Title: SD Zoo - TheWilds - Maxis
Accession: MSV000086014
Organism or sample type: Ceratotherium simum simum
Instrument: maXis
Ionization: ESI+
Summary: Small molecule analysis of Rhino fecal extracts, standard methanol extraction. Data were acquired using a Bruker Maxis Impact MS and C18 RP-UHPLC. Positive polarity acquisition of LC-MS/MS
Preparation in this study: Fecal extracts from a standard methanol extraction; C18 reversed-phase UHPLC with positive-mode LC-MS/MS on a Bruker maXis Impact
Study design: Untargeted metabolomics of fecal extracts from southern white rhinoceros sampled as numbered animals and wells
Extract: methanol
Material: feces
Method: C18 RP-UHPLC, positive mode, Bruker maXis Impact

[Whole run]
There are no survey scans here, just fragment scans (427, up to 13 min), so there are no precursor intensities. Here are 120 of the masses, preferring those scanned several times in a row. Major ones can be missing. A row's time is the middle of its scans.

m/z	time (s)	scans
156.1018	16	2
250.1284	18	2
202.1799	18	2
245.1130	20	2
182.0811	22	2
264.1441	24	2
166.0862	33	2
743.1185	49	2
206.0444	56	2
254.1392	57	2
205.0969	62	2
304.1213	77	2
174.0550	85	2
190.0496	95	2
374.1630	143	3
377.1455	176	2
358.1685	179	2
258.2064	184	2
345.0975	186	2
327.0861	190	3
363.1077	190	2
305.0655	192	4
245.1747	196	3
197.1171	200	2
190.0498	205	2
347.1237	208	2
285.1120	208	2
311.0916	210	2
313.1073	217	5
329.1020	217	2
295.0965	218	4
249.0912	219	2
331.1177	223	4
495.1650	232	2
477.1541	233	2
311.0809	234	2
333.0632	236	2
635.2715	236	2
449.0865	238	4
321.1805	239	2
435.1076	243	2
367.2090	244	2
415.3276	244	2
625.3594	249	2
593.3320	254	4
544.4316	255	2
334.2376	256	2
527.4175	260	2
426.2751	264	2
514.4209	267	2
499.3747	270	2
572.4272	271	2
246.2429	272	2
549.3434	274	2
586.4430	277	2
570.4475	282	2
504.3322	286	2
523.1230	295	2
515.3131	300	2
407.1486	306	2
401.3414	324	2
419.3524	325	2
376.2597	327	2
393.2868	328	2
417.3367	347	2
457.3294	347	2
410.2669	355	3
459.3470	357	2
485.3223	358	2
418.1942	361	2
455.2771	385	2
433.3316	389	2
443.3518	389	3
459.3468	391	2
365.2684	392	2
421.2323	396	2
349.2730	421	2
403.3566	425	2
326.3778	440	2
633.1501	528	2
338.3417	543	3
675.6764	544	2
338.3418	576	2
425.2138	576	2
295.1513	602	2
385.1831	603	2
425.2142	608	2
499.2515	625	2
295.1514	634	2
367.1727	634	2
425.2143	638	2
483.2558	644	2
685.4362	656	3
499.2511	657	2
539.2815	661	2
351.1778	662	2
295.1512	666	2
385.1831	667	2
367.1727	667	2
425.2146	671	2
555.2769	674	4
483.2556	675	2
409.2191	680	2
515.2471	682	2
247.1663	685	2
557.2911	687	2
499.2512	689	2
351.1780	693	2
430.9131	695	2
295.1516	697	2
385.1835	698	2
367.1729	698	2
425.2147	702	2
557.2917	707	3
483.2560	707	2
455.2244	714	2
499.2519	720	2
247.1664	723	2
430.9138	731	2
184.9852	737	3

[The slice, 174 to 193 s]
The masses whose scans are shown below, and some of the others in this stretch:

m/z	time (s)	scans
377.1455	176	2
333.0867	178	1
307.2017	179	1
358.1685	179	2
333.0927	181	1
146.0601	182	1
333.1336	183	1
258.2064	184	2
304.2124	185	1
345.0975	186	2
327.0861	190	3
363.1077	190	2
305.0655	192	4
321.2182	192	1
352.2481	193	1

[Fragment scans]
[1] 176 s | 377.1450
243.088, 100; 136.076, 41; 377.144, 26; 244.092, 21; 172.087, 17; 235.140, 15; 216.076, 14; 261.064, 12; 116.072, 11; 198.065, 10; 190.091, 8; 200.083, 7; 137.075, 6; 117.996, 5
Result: Likely Riboflavin, Cc1cc2nc3c(=O)[nH]c(=O)nc-3n(CC(O)C(O)C(O)CO)c2cc1C (C17H20N4O6, [M+H]+). Class: Pteridines and derivatives.
Ranked candidates for C17H20N4O6 [M+H]+:
- Riboflavin, Cc1cc2nc3c(=O)[nH]c(=O)nc-3n(CC(O)C(O)C(O)CO)c2cc1C (0.90)
- none of these (0.10)
Peaks:
- 136.076 = C8H10NO+
- 172.087 = C10H10N3+
- 198.065 = C11H8N3O+
- 216.076 = C11H10N3O2+
- 243.088 = C12H11N4O2+
- 261.064 = C13H11NO5+•
- 377.144 = C17H21N4O6+ (precursor)

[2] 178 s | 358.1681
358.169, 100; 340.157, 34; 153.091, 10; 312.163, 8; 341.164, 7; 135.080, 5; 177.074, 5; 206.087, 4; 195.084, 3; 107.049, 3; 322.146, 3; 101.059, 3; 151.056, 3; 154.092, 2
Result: Tentative composition C17H28NO5S+.
Peaks:
- 101.059 = C5H9O2+
- 107.049 = C7H7O+
- 135.080 = C9H11O+
- 153.091 = C9H13O2+
- 195.084 = C11H15OS+
- 312.163 = C16H26NO3S+ loss of CH2O2
- 322.146 = C17H24NO3S+ loss of 2 H2O
- 340.157 = C17H26NO4S+ loss of H2O
- 358.169 = C17H28NO5S+ (precursor)

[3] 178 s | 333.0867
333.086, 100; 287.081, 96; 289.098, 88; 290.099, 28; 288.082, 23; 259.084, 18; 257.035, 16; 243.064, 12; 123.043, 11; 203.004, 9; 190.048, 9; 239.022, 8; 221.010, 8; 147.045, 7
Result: Likely formula C19H12N2O4 ([M+H]+, ion C19H13N2O4+).
Ranked candidates for C19H12N2O4 [M+H]+:
- O=C(O)C1=C2C(O)=Nc3cccc(c32)C2(C1)C(O)=Nc1ccccc12 (0.13)
- O=C(O)c1c2[nH]c3ccc(O)cc3c2cc2[nH]c3ccc(O)cc3c12 (0.07)
- none of these (0.80)
Peaks:
- 287.081 = C18H11N2O2+ loss of CH2O2
- 289.098 = C18H13N2O2+ loss of CO2
- 333.086 = C19H13N2O4+ (precursor)

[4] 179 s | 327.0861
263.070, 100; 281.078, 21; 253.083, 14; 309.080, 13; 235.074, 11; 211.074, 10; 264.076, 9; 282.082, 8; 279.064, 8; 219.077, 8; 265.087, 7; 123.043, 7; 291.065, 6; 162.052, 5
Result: Likely formula C18H14O6 ([M+H]+, ion C18H15O6+). A better scan would help confirm this.
Ranked candidates for C18H14O6 [M+H]+:
- Fluostatin B, CC1C(=O)c2cc(O)c3c(c2C(O)C1O)C(=O)c1cccc(O)c1-3 (0.19)
- Cc1cc(C2CC(O)C(=O)O2)c2c(=O)c3c(O)cccc3oc2c1 (0.03)
- none of these (0.78)
Peaks:
- 263.070 = C17H11O3+ loss of CH2O2 + H2O
- 265.087 = C17H13O3+ loss of CH2O3
- 291.065 = C18H11O4+ loss of 2 H2O

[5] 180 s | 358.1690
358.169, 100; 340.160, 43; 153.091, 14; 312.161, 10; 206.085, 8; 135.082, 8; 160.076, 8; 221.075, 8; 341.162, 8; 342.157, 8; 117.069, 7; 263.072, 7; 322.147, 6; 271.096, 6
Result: Tentative composition C18H21FN5O2+. A better scan would help confirm this.
Peaks:
- 117.069 = C9H9+
- 135.082 = C6H12FO2+
- 153.091 = C9H13O2+
- 206.085 = C11H11FN2O+•
- 263.072 = C15H8FN4+
- 312.161 = C17H19FN5+ loss of CH2O2
- 322.147 = C18H17FN5+ loss of 2 H2O
- 358.169 = C18H21FN5O2+ (precursor)

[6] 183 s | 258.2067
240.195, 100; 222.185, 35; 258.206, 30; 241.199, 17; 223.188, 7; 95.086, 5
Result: Composition C14H28NO3+; not identified further. A better scan would help confirm this.
Peaks:
- 95.086 = C7H11+
- 222.185 = C14H24NO+ loss of 2 H2O
- 240.195 = C14H26NO2+ loss of H2O
- 258.206 = C14H28NO3+ (precursor)

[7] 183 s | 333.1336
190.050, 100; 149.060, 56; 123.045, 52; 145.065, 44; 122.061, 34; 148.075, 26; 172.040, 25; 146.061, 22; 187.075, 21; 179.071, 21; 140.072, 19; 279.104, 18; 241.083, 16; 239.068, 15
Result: Precursor loses C6H10O4 to 187.075. Fragments with one fitting formula: 122.061 C7H8NO+.

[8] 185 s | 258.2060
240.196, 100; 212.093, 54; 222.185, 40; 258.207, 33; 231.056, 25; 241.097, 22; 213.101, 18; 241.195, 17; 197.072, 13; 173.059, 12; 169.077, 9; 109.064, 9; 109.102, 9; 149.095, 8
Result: Composition C14H28NO3+; not identified further.

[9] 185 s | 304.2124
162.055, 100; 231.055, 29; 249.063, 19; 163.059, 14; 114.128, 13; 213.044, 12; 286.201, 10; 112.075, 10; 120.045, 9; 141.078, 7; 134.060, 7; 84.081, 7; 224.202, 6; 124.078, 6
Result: Composition C15H30NO5+; not identified further. A better scan would help confirm this.

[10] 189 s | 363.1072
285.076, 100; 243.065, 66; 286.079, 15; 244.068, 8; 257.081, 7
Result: Likely formula C18H18O8 ([M+H]+, ion C18H19O8+).
Peaks:
- 243.065 = C14H11O4+
- 257.081 = C15H13O4+
- 285.076 = C16H13O5+ loss of C2H6O3

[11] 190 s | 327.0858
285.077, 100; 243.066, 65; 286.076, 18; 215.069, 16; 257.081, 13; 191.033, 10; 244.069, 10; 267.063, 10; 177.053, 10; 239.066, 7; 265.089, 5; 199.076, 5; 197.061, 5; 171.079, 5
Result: Appears at about the same time as scan 10, and the two masses fit one molecule, C18H18O8, as [M+H]+ there and [M+H-2H2O]+ here. That would make the ion C18H15O6+.
Peaks:
- 199.076 = C13H11O2+
- 243.066 = C14H11O4+ loss of C4H4O2
- 257.081 = C15H13O4+ loss of C3H2O2
- 285.077 = C16H13O5+ loss of C2H2O

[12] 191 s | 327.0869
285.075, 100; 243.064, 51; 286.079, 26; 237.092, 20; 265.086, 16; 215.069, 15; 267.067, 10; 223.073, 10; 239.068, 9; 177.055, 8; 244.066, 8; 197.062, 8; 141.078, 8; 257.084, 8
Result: Comes out with scan 10, and together they fit one molecule, C18H18O8, as [M+H]+ there and [M+H-2H2O]+ here. The ion is then C18H15O6+.
Peaks:
- 177.055 = C10H9O3+
- 243.064 = C14H11O4+ loss of C4H4O2
- 265.086 = C17H13O3+ loss of CH2O3
- 285.075 = C16H13O5+ loss of C2H2O

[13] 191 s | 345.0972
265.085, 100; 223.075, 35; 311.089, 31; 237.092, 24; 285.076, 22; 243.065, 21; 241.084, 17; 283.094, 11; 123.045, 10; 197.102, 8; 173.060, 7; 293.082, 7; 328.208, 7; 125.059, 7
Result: Tentative composition C18H17O7+.
Peaks:
- 125.059 = C7H9O2+
- 173.060 = C11H9O2+
- 223.075 = C15H11O2+
- 237.092 = C16H13O2+
- 243.065 = C14H11O4+
- 265.085 = C17H13O3+ loss of CH4O4
- 285.076 = C16H13O5+ loss of C2H4O2

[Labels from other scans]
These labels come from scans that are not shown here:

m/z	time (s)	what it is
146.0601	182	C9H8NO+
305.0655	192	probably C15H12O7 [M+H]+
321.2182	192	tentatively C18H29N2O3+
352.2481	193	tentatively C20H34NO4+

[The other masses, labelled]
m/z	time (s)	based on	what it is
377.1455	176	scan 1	likely Riboflavin, C17H20N4O6 [M+H]+
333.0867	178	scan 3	probably C19H12N2O4 [M+H]+
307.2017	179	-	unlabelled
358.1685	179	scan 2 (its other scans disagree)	tentatively C17H28NO5S+
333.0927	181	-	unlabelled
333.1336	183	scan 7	unlabelled
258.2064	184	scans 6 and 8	probably C14H28NO3+
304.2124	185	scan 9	probably C15H30NO5+
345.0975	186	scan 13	tentatively C18H17O7+
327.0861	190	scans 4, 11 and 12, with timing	probably [M+H-2H2O]+ of the molecule that gives 363.1077 (C18H18O8)
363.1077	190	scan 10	probably C18H18O8 [M+H]+

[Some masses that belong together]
- At 190 s, 2 masses probably come from one molecule, C18H18O8: 363.1077 [M+H]+ and 327.0861 [M+H-2H2O]+.